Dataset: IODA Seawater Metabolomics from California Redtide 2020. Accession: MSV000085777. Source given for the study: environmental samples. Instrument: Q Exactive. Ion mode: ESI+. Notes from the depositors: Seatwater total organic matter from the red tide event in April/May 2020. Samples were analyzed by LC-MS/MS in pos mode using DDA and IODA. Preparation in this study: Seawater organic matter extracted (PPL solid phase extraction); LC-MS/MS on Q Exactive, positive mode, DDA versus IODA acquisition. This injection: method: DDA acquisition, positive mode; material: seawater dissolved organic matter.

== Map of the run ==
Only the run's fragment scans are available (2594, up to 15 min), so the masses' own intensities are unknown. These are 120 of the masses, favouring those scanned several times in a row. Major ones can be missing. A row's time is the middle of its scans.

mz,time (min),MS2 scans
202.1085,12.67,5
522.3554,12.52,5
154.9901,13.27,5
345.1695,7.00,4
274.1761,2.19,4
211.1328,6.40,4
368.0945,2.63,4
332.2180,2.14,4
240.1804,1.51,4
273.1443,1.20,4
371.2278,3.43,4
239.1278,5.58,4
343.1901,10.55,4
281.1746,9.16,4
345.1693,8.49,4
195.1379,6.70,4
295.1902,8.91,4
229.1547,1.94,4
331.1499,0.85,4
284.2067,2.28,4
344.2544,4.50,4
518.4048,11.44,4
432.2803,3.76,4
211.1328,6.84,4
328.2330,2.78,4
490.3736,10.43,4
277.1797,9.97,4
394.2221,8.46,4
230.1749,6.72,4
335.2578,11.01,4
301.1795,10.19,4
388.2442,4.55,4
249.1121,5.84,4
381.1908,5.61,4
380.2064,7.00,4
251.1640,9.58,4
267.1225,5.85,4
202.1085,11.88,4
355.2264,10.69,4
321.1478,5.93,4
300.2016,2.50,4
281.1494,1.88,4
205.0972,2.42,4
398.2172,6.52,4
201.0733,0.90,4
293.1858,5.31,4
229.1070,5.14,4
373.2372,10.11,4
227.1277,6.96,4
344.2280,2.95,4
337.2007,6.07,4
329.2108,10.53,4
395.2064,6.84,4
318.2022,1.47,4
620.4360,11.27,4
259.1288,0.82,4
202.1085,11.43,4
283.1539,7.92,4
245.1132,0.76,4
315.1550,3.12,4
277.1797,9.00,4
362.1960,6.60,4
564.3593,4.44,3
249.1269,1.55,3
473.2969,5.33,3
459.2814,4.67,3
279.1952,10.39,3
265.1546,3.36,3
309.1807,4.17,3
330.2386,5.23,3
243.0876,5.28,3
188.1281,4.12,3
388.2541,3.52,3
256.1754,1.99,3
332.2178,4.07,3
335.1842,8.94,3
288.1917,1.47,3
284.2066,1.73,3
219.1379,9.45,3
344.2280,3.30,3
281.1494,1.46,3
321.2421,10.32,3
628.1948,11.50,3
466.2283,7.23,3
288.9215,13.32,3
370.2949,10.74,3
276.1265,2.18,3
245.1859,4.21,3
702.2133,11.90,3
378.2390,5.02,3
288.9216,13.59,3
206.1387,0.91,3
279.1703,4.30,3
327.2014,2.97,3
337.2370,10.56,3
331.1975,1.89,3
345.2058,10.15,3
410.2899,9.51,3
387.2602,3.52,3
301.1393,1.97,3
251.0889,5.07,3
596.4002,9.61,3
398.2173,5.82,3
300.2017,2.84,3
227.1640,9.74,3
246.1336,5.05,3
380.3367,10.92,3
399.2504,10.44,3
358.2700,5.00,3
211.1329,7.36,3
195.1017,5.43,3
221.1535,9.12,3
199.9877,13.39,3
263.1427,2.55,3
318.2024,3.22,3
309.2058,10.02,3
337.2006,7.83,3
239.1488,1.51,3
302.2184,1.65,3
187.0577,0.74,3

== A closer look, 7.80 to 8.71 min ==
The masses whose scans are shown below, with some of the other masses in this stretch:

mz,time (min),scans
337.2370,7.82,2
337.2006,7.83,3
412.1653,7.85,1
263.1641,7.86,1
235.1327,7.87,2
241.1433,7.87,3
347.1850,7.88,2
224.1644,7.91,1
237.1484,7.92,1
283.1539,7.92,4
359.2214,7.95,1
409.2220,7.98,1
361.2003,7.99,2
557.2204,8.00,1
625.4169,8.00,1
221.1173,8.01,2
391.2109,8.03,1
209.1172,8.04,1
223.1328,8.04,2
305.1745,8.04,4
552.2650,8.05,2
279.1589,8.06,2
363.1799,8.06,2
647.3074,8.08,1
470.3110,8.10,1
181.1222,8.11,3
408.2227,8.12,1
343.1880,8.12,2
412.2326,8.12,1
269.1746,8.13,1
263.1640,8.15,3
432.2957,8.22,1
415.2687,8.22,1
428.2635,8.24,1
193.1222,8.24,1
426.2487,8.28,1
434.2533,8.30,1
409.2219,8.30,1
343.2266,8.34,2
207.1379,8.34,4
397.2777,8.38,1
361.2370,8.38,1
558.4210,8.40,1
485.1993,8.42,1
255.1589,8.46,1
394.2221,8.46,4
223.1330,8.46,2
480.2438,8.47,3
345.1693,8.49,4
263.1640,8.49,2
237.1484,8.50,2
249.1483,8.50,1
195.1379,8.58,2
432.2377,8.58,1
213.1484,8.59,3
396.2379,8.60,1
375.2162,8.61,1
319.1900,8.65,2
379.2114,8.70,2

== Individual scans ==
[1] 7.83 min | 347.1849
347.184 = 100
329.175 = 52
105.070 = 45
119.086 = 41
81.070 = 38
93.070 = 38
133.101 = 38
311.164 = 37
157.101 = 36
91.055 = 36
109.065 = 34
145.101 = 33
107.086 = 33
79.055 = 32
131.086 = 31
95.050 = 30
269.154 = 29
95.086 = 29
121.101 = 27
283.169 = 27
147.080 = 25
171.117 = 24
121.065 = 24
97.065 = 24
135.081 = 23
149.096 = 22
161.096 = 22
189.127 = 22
The ion is C20H27O5+.
Peak formulas, by exact mass:
  79.055 C6H7+
  81.070 C6H9+
  91.055 C7H7+
  93.070 C7H9+
  95.050 C6H7O+
  95.086 C7H11+
  97.065 C6H9O+
  105.070 C8H9+
  107.086 C8H11+
  109.065 C7H9O+
  119.086 C9H11+
  121.065 C8H9O+
  147.080 C10H11O+
  149.096 C10H13O+
  157.101 C12H13+
  161.096 C11H13O+
  171.117 C13H15+
  189.127 C13H17O+
  269.154 C18H21O2+ loss of C2H6O3
  283.169 C19H23O2+ loss of CH2O2 + H2O
  311.164 C20H23O3+ loss of 2 H2O
  329.175 C20H25O4+ loss of H2O
  347.184 precursor

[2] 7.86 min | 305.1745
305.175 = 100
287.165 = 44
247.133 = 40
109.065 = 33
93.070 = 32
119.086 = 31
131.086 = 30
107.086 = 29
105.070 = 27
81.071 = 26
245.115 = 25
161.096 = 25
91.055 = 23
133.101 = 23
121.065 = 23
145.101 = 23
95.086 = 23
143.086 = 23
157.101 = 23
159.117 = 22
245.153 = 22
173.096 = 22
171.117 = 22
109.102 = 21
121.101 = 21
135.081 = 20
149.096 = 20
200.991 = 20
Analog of parthenolide (C=C1C(=O)OC2C1CCC(C)=CCCC1(C)OC21); mass difference +56.0262, +C3H4O. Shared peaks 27, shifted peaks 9. Formula C18H24O4, [M+H]+. The formula is firmer than the structure.
Peak formulas, by exact mass:
  81.071 C6H9+
  91.055 C7H7+
  93.070 C7H9+
  95.086 C7H11+
  105.070 C8H9+
  107.086 C8H11+
  109.065 C7H9O+
  109.102 C8H13+
  119.086 C9H11+
  121.065 C8H9O+
  143.086 C11H11+
  149.096 C10H13O+
  157.101 C12H13+
  159.117 C12H15+
  161.096 C11H13O+
  171.117 C13H15+
  173.096 C12H13O+
  245.153 C16H21O2+ loss of C2H4O2
  247.133 C15H19O3+ loss of C3H6O
  287.165 C18H23O3+ loss of H2O
  305.175 precursor

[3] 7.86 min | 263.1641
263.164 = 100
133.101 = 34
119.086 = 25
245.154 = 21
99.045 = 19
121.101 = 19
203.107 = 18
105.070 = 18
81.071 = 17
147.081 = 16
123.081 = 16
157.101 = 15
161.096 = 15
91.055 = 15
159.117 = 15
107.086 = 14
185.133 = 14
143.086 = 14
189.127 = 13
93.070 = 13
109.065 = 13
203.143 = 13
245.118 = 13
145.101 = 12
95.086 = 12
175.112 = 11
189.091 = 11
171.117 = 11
The ion is C16H23O3+.
Peak formulas, by exact mass:
  81.071 C6H9+
  91.055 C7H7+
  93.070 C7H9+
  95.086 C7H11+
  99.045 C5H7O2+
  105.070 C8H9+
  107.086 C8H11+
  109.065 C7H9O+
  119.086 C9H11+
  143.086 C11H11+
  147.081 C10H11O+
  157.101 C12H13+
  159.117 C12H15+
  161.096 C11H13O+
  171.117 C13H15+ loss of C3H8O3
  175.112 C12H15O+ loss of C4H8O2
  185.133 C14H17+ loss of C2H6O3
  189.091 C12H13O2+ loss of C4H10O
  189.127 C13H17O+ loss of C3H6O2
  203.107 C13H15O2+ loss of C3H8O
  203.143 C14H19O+ loss of C2H4O2
  245.154 C16H21O2+ loss of H2O
  263.164 precursor

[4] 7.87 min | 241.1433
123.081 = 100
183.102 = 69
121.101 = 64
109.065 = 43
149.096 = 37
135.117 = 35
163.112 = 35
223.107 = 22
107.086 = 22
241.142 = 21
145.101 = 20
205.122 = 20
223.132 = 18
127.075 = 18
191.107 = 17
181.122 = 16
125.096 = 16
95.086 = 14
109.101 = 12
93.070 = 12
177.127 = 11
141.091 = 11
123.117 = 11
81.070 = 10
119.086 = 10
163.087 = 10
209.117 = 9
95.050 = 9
The ion is C13H21O4+.
Peak formulas, by exact mass:
  81.070 C6H9+
  93.070 C7H9+
  95.050 C6H7O+
  95.086 C7H11+
  107.086 C8H11+
  109.065 C7H9O+
  109.101 C8H13+
  119.086 C9H11+
  123.117 C9H15+
  125.096 C8H13O+
  127.075 C7H11O2+
  135.117 C10H15+
  141.091 C8H13O2+
  149.096 C10H13O+ loss of C3H8O3
  163.112 C11H15O+ loss of C2H6O3
  177.127 C12H17O+ loss of CH2O2 + H2O
  181.122 C11H17O2+ loss of C2H4O2
  183.102 C10H15O3+ loss of C3H6O
  191.107 C12H15O2+
  205.122 C13H17O2+ loss of 2 H2O
  209.117 C12H17O3+ loss of CH4O
  241.142 precursor

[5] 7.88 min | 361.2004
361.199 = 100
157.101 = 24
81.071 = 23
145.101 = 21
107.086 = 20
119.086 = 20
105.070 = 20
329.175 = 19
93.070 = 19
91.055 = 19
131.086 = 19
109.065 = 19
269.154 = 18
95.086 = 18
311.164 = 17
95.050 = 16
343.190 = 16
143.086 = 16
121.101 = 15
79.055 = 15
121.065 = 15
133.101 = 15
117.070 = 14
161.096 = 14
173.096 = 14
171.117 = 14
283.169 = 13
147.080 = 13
The ion is C21H29O5+.
Peak formulas, by exact mass:
  79.055 C6H7+
  81.071 C6H9+
  91.055 C7H7+
  93.070 C7H9+
  95.050 C6H7O+
  95.086 C7H11+
  105.070 C8H9+
  107.086 C8H11+
  109.065 C7H9O+
  117.070 C9H9+
  119.086 C9H11+
  121.065 C8H9O+
  143.086 C11H11+
  147.080 C10H11O+
  157.101 C12H13+
  161.096 C11H13O+
  171.117 C13H15+
  173.096 C12H13O+
  269.154 C18H21O2+ loss of C3H8O3
  283.169 C19H23O2+ loss of C2H6O3
  311.164 C20H23O3+
  329.175 C20H25O4+ loss of CH4O
  343.190 C21H27O4+ loss of H2O
  361.199 precursor

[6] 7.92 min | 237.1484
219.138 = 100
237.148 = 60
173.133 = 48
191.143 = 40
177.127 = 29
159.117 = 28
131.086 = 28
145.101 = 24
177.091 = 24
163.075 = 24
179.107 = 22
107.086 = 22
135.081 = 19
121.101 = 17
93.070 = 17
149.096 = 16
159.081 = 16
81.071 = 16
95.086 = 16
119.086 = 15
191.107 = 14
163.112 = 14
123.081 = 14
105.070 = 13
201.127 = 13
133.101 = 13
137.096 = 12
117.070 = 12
Likely formula C14H20O3 ([M+H]+, ion C14H21O3+).
Peak formulas, by exact mass:
  81.071 C6H9+
  93.070 C7H9+
  95.086 C7H11+
  105.070 C8H9+
  107.086 C8H11+
  117.070 C9H9+
  119.086 C9H11+
  137.096 C9H13O+
  149.096 C10H13O+ loss of C4H8O2
  159.081 C11H11O+
  159.117 C12H15+ loss of C2H6O3
  163.075 C10H11O2+ loss of C4H10O
  163.112 C11H15O+ loss of C3H6O2
  173.133 C13H17+ loss of CH2O2 + H2O
  177.091 C11H13O2+ loss of C3H8O
  177.127 C12H17O+ loss of C2H4O2
  179.107 C11H15O2+ loss of C3H6O
  191.107 C12H15O2+ loss of C2H6O
  191.143 C13H19O+ loss of CH2O2
  201.127 C14H17O+ loss of 2 H2O
  219.138 C14H19O2+ loss of H2O
  237.148 precursor

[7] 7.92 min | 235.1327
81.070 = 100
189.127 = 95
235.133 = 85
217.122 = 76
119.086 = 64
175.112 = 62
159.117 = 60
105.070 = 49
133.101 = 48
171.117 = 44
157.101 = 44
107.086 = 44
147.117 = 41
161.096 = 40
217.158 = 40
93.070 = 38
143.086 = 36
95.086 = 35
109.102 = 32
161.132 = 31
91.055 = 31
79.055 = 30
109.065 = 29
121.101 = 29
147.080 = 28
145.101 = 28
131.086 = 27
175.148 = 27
The ion is C14H19O3+.
Peak formulas, by exact mass:
  79.055 C6H7+
  81.070 C6H9+
  91.055 C7H7+
  93.070 C7H9+
  95.086 C7H11+
  105.070 C8H9+
  107.086 C8H11+
  109.065 C7H9O+
  109.102 C8H13+
  119.086 C9H11+
  143.086 C11H11+ loss of C3H8O3
  147.080 C10H11O+ loss of C4H8O2
  147.117 C11H15+ loss of C3H4O3
  157.101 C12H13+ loss of C2H6O3
  159.117 C12H15+ loss of C2H4O3
  161.096 C11H13O+ loss of C3H6O2
  161.132 C12H17+ loss of C2H2O3
  171.117 C13H15+ loss of CH2O2 + H2O
  175.112 C12H15O+ loss of C2H4O2
  189.127 C13H17O+ loss of CH2O2
  217.122 C14H17O2+ loss of H2O
  235.133 precursor

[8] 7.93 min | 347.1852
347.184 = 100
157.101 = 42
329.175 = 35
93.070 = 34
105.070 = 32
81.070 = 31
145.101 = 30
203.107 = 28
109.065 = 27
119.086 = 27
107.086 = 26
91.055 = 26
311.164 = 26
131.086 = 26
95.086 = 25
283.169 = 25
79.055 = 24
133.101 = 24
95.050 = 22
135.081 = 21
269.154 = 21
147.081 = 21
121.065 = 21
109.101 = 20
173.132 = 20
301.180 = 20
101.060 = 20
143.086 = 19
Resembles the [M+H]+ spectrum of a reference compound (CC1C2=CC(=O)OC2(O)CC2C1C(O)CC1C(C)(CO)CCCC21C, m/z 351.2166); the precursor differs by -H4. 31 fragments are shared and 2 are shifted. Formula C20H26O5, [M+H]+. The link is tentative.
Peak formulas, by exact mass:
  79.055 C6H7+
  81.070 C6H9+
  91.055 C7H7+
  93.070 C7H9+
  95.050 C6H7O+
  95.086 C7H11+
  105.070 C8H9+
  107.086 C8H11+
  109.065 C7H9O+
  109.101 C8H13+
  119.086 C9H11+
  121.065 C8H9O+
  143.086 C11H11+
  147.081 C10H11O+
  157.101 C12H13+
  173.132 C13H17+
  283.169 C19H23O2+ loss of CH2O2 + H2O
  347.184 precursor

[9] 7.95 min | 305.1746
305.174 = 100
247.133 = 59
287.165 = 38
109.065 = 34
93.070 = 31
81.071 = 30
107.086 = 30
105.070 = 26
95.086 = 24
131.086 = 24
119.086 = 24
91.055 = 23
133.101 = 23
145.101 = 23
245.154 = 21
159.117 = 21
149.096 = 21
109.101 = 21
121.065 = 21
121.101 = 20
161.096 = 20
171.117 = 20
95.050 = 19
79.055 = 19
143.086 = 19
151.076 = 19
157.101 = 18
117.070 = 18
Level 3: related to the [M+H-2H2O]+ ion of Dihydroartemisinin, CC1CCC2C(C)C(O)OC3OC4(C)CCC1C32OO4, with +C3H4O (+56.0262 Da). 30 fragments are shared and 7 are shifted. That gives C18H25O4+. The scaffold is a hypothesis.
Peak formulas, by exact mass:
  79.055 C6H7+
  81.071 C6H9+
  91.055 C7H7+
  93.070 C7H9+
  95.050 C6H7O+
  95.086 C7H11+
  105.070 C8H9+
  107.086 C8H11+
  109.065 C7H9O+
  117.070 C9H9+
  119.086 C9H11+
  121.065 C8H9O+
  143.086 C11H11+
  149.096 C10H13O+
  151.076 C9H11O2+
  157.101 C12H13+
  161.096 C11H13O+
  171.117 C13H15+
  245.154 C16H21O2+ loss of C2H4O2
  247.133 C15H19O3+ loss of C3H6O
  287.165 C18H23O3+ loss of H2O
  305.174 precursor

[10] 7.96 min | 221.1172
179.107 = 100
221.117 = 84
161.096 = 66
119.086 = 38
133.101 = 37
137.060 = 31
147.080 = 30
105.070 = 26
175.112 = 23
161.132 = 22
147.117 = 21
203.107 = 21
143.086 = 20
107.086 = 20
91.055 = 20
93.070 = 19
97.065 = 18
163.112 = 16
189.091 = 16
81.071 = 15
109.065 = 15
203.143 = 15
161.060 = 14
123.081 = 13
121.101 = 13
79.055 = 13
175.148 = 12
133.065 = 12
The ion is C13H17O3+.
Peak formulas, by exact mass:
  79.055 C6H7+
  81.071 C6H9+
  91.055 C7H7+
  93.070 C7H9+
  97.065 C6H9O+
  105.070 C8H9+
  107.086 C8H11+
  109.065 C7H9O+
  119.086 C9H11+
  133.065 C9H9O+ loss of C4H8O2
  137.060 C8H9O2+ loss of C5H8O
  143.086 C11H11+ loss of C2H6O3
  147.080 C10H11O+ loss of C3H6O2
  147.117 C11H15+ loss of C2H2O3
  161.060 C10H9O2+ loss of C3H8O
  161.096 C11H13O+ loss of C2H4O2
  163.112 C11H15O+ loss of C2H2O2
  175.112 C12H15O+ loss of CH2O2
  179.107 C11H15O2+ loss of C2H2O
  189.091 C12H13O2+ loss of CH4O
  203.107 C13H15O2+ loss of H2O
  221.117 precursor

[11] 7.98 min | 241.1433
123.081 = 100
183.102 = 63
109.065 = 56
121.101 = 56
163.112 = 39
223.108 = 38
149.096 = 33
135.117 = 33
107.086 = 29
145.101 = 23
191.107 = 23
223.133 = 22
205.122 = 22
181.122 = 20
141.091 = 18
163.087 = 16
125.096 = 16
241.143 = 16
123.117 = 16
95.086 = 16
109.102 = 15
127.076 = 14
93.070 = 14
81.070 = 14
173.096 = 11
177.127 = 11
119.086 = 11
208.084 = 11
The ion is C13H21O4+.
Peak formulas, by exact mass:
  81.070 C6H9+
  93.070 C7H9+
  95.086 C7H11+
  107.086 C8H11+
  109.065 C7H9O+
  109.102 C8H13+
  119.086 C9H11+
  123.117 C9H15+
  125.096 C8H13O+
  127.076 C7H11O2+
  135.117 C10H15+
  141.091 C8H13O2+
  149.096 C10H13O+ loss of C3H8O3
  163.112 C11H15O+ loss of C2H6O3
  173.096 C12H13O+
  177.127 C12H17O+ loss of CH2O2 + H2O
  181.122 C11H17O2+ loss of C2H4O2
  183.102 C10H15O3+ loss of C3H6O
  191.107 C12H15O2+
  205.122 C13H17O2+ loss of 2 H2O
  223.133 C13H19O3+ loss of H2O
  241.143 precursor

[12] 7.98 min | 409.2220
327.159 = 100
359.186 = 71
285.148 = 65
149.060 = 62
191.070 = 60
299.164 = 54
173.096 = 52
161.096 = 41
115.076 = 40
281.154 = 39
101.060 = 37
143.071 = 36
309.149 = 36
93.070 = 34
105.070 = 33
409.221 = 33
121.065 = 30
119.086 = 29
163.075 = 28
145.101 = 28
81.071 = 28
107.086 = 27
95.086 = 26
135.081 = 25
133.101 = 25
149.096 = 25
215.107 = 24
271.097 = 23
Likely formula C22H32O7 ([M+H]+, ion C22H33O7+).
Peak formulas, by exact mass:
  81.071 C6H9+
  93.070 C7H9+
  95.086 C7H11+
  101.060 C5H9O2+
  105.070 C8H9+
  107.086 C8H11+
  115.076 C6H11O2+
  119.086 C9H11+
  121.065 C8H9O+
  143.071 C7H11O3+
  149.060 C9H9O2+
  149.096 C10H13O+
  161.096 C11H13O+
  163.075 C10H11O2+
  173.096 C12H13O+
  191.070 C11H11O3+
  215.107 C14H15O2+
  281.154 C19H21O2+
  299.164 C19H23O3+
  309.149 C20H21O3+
  327.159 C20H23O4+
  359.186 C21H27O5+
  409.221 precursor

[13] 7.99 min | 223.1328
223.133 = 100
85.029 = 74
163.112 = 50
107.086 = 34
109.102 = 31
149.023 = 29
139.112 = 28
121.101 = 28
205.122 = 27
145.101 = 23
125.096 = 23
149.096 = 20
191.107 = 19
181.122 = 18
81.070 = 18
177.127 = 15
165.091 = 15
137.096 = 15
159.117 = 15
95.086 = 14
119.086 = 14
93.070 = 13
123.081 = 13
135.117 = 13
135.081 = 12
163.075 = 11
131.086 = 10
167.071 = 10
The ion is C13H19O3+.
Peak formulas, by exact mass:
  81.070 C6H9+
  85.029 C4H5O2+
  93.070 C7H9+
  95.086 C7H11+
  107.086 C8H11+
  109.102 C8H13+
  119.086 C9H11+
  125.096 C8H13O+ loss of C5H6O2
  135.117 C10H15+ loss of C3H4O3
  137.096 C9H13O+ loss of C4H6O2
  139.112 C9H15O+ loss of C4H4O2
  149.096 C10H13O+ loss of C3H6O2
  159.117 C12H15+ loss of CH2O2 + H2O
  163.075 C10H11O2+ loss of C3H8O
  163.112 C11H15O+ loss of C2H4O2
  165.091 C10H13O2+ loss of C3H6O
  167.071 C9H11O3+ loss of C4H8
  177.127 C12H17O+ loss of CH2O2
  181.122 C11H17O2+ loss of C2H2O
  191.107 C12H15O2+ loss of CH4O
  205.122 C13H17O2+ loss of H2O
  223.133 precursor

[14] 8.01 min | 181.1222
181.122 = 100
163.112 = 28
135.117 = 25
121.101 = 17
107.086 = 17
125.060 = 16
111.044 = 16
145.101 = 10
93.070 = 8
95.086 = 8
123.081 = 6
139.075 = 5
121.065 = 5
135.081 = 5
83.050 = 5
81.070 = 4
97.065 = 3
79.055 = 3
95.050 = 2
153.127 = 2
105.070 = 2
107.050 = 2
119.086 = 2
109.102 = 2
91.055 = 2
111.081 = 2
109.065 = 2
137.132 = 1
[M+H]+ of C11H16O2. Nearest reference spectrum Dihydroactinidiolide, CC1(C)CCCC2(C)OC(=O)C=C12; the fit is partial, so an isomer is as likely.
Peak formulas, by exact mass:
  79.055 C6H7+
  81.070 C6H9+
  91.055 C7H7+ loss of C4H10O2
  93.070 C7H9+ loss of C4H8O2
  95.086 C7H11+ loss of C4H6O2
  97.065 C6H9O+ loss of C5H8O
  105.070 C8H9+ loss of C3H8O2
  107.050 C7H7O+ loss of C4H10O
  107.086 C8H11+ loss of C3H6O2
  109.102 C8H13+ loss of C3H4O2
  111.044 C6H7O2+ loss of C5H10
  119.086 C9H11+ loss of C2H6O2
  121.065 C8H9O+ loss of C3H8O
  125.060 C7H9O2+ loss of C4H8
  135.117 C10H15+ loss of CH2O2
  137.132 C10H17+ loss of CO2
  139.075 C8H11O2+ loss of C3H6
  153.127 C10H17O+ loss of CO
  163.112 C11H15O+ loss of H2O
  181.122 precursor

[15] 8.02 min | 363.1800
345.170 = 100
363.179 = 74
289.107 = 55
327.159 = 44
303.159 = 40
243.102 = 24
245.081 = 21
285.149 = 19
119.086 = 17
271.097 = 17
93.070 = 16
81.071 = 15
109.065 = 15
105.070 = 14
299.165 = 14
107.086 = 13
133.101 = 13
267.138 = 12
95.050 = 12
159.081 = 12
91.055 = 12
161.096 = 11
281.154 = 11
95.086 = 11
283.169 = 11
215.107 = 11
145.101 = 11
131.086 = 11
Likely formula C20H26O6 ([M+H]+, ion C20H27O6+).
Peak formulas, by exact mass:
  81.071 C6H9+
  91.055 C7H7+
  93.070 C7H9+
  95.050 C6H7O+
  95.086 C7H11+
  105.070 C8H9+
  107.086 C8H11+
  109.065 C7H9O+
  119.086 C9H11+
  159.081 C11H11O+
  161.096 C11H13O+
  215.107 C14H15O2+
  243.102 C15H15O3+
  245.081 C14H13O4+
  267.138 C18H19O2+
  281.154 C19H21O2+
  283.169 C19H23O2+ loss of CH4O4
  285.149 C18H21O3+ loss of C2H6O3
  289.107 C16H17O5+ loss of C4H10O
  299.165 C19H23O3+ loss of CH2O2 + H2O
  303.159 C18H23O4+ loss of C2H4O2
  327.159 C20H23O4+ loss of 2 H2O
  345.170 C20H25O5+ loss of H2O
  363.179 precursor

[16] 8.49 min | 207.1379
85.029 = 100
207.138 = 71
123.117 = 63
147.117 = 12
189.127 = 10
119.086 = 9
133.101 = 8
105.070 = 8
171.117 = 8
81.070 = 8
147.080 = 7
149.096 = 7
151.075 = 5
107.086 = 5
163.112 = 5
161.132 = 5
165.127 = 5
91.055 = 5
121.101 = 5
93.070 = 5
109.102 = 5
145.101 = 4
The ion is C13H19O2+.
Peak formulas, by exact mass:
  81.070 C6H9+
  85.029 C4H5O2+
  91.055 C7H7+
  93.070 C7H9+
  105.070 C8H9+
  107.086 C8H11+
  109.102 C8H13+ loss of C5H6O2
  119.086 C9H11+ loss of C4H8O2
  123.117 C9H15+ loss of C4H4O2
  147.080 C10H11O+ loss of C3H8O
  147.117 C11H15+ loss of C2H4O2
  149.096 C10H13O+ loss of C3H6O
  151.075 C9H11O2+ loss of C4H8
  161.132 C12H17+ loss of CH2O2
  163.112 C11H15O+ loss of C2H4O
  165.127 C11H17O+ loss of C2H2O
  171.117 C13H15+ loss of 2 H2O
  189.127 C13H17O+ loss of H2O
  207.138 precursor

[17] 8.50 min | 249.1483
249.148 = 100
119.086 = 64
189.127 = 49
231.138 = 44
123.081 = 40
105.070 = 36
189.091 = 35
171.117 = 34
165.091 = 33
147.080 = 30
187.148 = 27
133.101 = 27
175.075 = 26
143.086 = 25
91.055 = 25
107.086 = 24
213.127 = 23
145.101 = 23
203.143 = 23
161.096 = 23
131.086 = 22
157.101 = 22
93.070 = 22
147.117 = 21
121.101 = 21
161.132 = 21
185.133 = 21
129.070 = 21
The ion is C15H21O3+.
Peak formulas, by exact mass:
  91.055 C7H7+
  93.070 C7H9+
  105.070 C8H9+
  107.086 C8H11+
  119.086 C9H11+
  129.070 C10H9+
  143.086 C11H11+
  147.080 C10H11O+
  147.117 C11H15+
  157.101 C12H13+ loss of C3H8O3
  161.096 C11H13O+ loss of C4H8O2
  161.132 C12H17+ loss of C3H4O3
  165.091 C10H13O2+ loss of C5H8O
  171.117 C13H15+ loss of C2H6O3
  175.075 C11H11O2+ loss of C4H10O
  185.133 C14H17+ loss of CH2O2 + H2O
  187.148 C14H19+ loss of CH2O3
  189.091 C12H13O2+ loss of C3H8O
  189.127 C13H17O+ loss of C2H4O2
  203.143 C14H19O+ loss of CH2O2
  213.127 C15H17O+ loss of 2 H2O
  231.138 C15H19O2+ loss of H2O
  249.148 precursor

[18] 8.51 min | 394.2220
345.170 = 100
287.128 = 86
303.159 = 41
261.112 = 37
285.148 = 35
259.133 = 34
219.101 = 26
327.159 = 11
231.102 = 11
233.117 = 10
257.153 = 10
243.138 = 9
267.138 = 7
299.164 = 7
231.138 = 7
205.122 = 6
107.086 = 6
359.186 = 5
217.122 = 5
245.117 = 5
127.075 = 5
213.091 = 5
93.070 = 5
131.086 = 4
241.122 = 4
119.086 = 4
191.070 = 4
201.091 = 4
Likely formula C21H28O6 ([M+NH4]+, ion C21H32NO6+).
Peak formulas, by exact mass:
  93.070 C7H9+
  107.086 C8H11+
  119.086 C9H11+
  127.075 C7H11O2+
  191.070 C11H11O3+
  201.091 C13H13O2+
  205.122 C13H17O2+
  213.091 C14H13O2+
  217.122 C14H17O2+
  219.101 C13H15O3+
  231.102 C14H15O3+
  231.138 C15H19O2+
  233.117 C14H17O3+
  243.138 C16H19O2+
  245.117 C15H17O3+
  257.153 C17H21O2+
  259.133 C16H19O3+
  261.112 C15H17O4+
  267.138 C18H19O2+
  285.148 C18H21O3+
  299.164 C19H23O3+
  303.159 C18H23O4+ loss of C3H9NO2
  327.159 C20H23O4+
  345.170 C20H25O5+
  359.186 C21H27O5+ loss of H2O + NH3

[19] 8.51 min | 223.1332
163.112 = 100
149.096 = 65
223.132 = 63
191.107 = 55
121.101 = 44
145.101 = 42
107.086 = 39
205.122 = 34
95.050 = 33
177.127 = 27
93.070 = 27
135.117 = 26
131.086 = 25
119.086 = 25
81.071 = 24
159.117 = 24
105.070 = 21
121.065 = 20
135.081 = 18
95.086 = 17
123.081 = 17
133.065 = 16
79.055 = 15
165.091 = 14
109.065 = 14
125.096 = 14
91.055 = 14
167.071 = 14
The ion is C13H19O3+.
Peak formulas, by exact mass:
  79.055 C6H7+
  81.071 C6H9+
  91.055 C7H7+
  93.070 C7H9+
  95.050 C6H7O+
  95.086 C7H11+
  105.070 C8H9+
  107.086 C8H11+
  109.065 C7H9O+
  119.086 C9H11+
  121.065 C8H9O+
  125.096 C8H13O+ loss of C5H6O2
  133.065 C9H9O+ loss of C4H10O2
  135.117 C10H15+ loss of C3H4O3
  149.096 C10H13O+ loss of C3H6O2
  159.117 C12H15+ loss of CH2O2 + H2O
  163.112 C11H15O+ loss of C2H4O2
  165.091 C10H13O2+ loss of C3H6O
  167.071 C9H11O3+ loss of C4H8
  177.127 C12H17O+ loss of CH2O2
  191.107 C12H15O2+ loss of CH4O
  205.122 C13H17O2+ loss of H2O
  223.132 precursor

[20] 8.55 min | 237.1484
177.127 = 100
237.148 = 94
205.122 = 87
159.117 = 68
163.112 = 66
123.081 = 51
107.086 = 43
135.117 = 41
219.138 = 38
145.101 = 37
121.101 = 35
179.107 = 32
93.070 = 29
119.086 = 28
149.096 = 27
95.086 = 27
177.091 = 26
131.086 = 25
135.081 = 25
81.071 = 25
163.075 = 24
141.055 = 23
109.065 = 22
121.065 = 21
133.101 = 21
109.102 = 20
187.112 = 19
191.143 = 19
Likely formula C14H20O3 ([M+H]+, ion C14H21O3+).
Peak formulas, by exact mass:
  81.071 C6H9+
  93.070 C7H9+
  95.086 C7H11+
  107.086 C8H11+
  109.065 C7H9O+
  109.102 C8H13+
  119.086 C9H11+
  121.065 C8H9O+
  135.117 C10H15+
  141.055 C7H9O3+ loss of C7H12
  149.096 C10H13O+ loss of C4H8O2
  159.117 C12H15+ loss of C2H6O3
  163.075 C10H11O2+ loss of C4H10O
  163.112 C11H15O+ loss of C3H6O2
  177.091 C11H13O2+ loss of C3H8O
  177.127 C12H17O+ loss of C2H4O2
  179.107 C11H15O2+ loss of C3H6O
  187.112 C13H15O+
  191.143 C13H19O+ loss of CH2O2
  205.122 C13H17O2+ loss of CH4O
  219.138 C14H19O2+ loss of H2O
  237.148 precursor

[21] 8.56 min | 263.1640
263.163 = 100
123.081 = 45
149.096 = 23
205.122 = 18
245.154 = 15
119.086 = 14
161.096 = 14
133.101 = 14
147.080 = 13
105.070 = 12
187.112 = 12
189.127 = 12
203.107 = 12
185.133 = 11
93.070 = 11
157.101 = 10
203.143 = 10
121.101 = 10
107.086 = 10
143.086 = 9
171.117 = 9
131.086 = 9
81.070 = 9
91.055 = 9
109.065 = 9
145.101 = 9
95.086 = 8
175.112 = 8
The ion is C16H23O3+.
Peak formulas, by exact mass:
  81.070 C6H9+
  91.055 C7H7+
  93.070 C7H9+
  95.086 C7H11+
  105.070 C8H9+
  107.086 C8H11+
  109.065 C7H9O+
  119.086 C9H11+
  143.086 C11H11+
  147.080 C10H11O+
  149.096 C10H13O+
  157.101 C12H13+
  161.096 C11H13O+
  171.117 C13H15+ loss of C3H8O3
  175.112 C12H15O+ loss of C4H8O2
  185.133 C14H17+ loss of C2H6O3
  187.112 C13H15O+ loss of C3H8O2
  189.127 C13H17O+ loss of C3H6O2
  203.107 C13H15O2+ loss of C3H8O
  203.143 C14H19O+ loss of C2H4O2
  205.122 C13H17O2+ loss of C3H6O
  245.154 C16H21O2+ loss of H2O
  263.163 precursor

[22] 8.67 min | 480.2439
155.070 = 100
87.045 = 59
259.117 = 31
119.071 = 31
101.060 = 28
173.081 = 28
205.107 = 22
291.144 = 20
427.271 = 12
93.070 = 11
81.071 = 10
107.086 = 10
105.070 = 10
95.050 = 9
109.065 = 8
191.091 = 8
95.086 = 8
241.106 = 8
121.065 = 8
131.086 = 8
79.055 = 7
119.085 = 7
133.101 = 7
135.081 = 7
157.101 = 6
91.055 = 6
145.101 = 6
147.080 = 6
Likely formula C21H34O11 ([M+NH4]+, ion C21H38NO11+).
Peak formulas, by exact mass:
  79.055 C6H7+
  81.071 C6H9+
  87.045 C4H7O2+
  91.055 C7H7+
  93.070 C7H9+
  95.050 C6H7O+
  95.086 C7H11+
  101.060 C5H9O2+
  105.070 C8H9+
  107.086 C8H11+
  109.065 C7H9O+
  119.071 C5H11O3+
  119.085 C9H11+
  121.065 C8H9O+
  147.080 C10H11O+
  155.070 C8H11O3+
  157.101 C12H13+
  173.081 C8H13O4+
  191.091 C8H15O5+
  205.107 C9H17O5+
  259.117 C12H19O6+
  291.144 C13H23O7+

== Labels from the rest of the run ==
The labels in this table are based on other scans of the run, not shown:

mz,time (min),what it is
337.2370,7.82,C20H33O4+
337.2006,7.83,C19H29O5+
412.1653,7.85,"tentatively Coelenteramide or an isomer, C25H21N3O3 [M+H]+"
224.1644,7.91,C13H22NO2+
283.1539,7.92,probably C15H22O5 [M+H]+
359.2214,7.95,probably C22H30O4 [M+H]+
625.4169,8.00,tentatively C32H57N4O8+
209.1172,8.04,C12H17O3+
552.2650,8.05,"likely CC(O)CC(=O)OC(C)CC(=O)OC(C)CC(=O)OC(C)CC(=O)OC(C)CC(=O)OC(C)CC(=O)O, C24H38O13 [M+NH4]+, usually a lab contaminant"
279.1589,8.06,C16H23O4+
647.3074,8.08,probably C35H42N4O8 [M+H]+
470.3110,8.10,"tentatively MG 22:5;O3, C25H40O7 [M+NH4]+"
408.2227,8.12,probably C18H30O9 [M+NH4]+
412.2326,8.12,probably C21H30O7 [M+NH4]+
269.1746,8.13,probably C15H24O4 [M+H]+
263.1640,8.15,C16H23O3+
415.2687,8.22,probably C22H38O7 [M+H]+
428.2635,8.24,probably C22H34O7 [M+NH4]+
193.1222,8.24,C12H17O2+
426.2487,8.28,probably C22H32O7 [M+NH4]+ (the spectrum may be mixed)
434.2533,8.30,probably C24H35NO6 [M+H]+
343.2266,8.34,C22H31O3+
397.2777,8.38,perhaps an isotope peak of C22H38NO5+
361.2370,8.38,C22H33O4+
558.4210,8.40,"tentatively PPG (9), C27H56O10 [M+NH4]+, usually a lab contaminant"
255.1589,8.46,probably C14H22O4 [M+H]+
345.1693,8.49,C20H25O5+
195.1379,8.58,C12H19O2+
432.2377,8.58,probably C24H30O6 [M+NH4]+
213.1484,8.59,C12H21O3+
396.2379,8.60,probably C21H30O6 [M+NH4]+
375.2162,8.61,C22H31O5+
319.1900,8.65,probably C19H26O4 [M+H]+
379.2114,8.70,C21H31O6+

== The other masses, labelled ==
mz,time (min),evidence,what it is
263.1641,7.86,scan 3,C16H23O3+
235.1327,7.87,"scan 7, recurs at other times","C14H19O3+ (perhaps background, or a peak's tail)"
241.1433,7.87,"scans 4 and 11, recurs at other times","C13H21O4+ (perhaps background, or a peak's tail)"
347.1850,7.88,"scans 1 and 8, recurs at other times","probably C20H26O5 [M+H]+ (perhaps background, or a peak's tail)"
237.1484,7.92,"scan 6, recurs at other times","probably C14H20O3 [M+H]+ (perhaps background, or a peak's tail)"
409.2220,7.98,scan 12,probably C22H32O7 [M+H]+
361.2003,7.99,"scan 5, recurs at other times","C21H29O5+ (perhaps background, or a peak's tail)"
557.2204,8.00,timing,"probably [M+Na]+ of the molecule that gives 552.2650 (C24H38O13), usually a lab contaminant"
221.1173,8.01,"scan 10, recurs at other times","C13H17O3+ (perhaps background, or a peak's tail)"
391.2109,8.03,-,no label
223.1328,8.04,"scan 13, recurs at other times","C13H19O3+ (perhaps background, or a peak's tail)"
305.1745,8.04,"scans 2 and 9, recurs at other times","probably C18H24O4 [M+H]+ (perhaps background, or a peak's tail)"
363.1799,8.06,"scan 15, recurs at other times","probably C20H26O6 [M+H]+ (perhaps background, or a peak's tail)"
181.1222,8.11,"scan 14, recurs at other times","tentatively Dihydroactinidiolide or an isomer, C11H16O2 [M+H]+ (perhaps background, or a peak's tail)"
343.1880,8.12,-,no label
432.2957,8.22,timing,probably [M+NH4]+ of the molecule that gives 415.2687 (C22H38O7)
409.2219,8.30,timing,probably [M+H]+ of the molecule that gives 426.2487 (C22H32O7)
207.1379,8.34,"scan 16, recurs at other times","C13H19O2+ (perhaps background, or a peak's tail)"
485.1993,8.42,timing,probably [M+Na]+ of the molecule that gives 480.2438 (C21H34O11)
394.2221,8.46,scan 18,probably C21H28O6 [M+NH4]+
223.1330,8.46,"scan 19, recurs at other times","C13H19O3+ (perhaps background, or a peak's tail)"
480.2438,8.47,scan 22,probably C21H34O11 [M+NH4]+
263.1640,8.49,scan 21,C16H23O3+
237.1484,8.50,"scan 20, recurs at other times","probably C14H20O3 [M+H]+ (perhaps background, or a peak's tail)"
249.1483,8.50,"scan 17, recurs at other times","C15H21O3+ (perhaps background, or a peak's tail)"

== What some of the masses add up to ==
- At 8.05 min, 2 masses probably come from one molecule, likely CC(O)CC(=O)OC(C)CC(=O)OC(C)CC(=O)OC(C)CC(=O)OC(C)CC(=O)OC(C)CC(=O)O (C24H38O13), usually a lab contaminant: 552.2650 [M+NH4]+ and 557.2204 [M+Na]+.
- At 8.22 min, 2 masses probably come from one molecule, C22H38O7: 415.2687 [M+H]+ and 432.2957 [M+NH4]+.
- At 8.28 min, 2 masses probably come from one molecule, C22H32O7: 426.2487 [M+NH4]+ and 409.2219 [M+H]+.
- At 8.47 min, 2 masses probably come from one molecule, C21H34O11: 480.2438 [M+NH4]+ and 485.1993 [M+Na]+.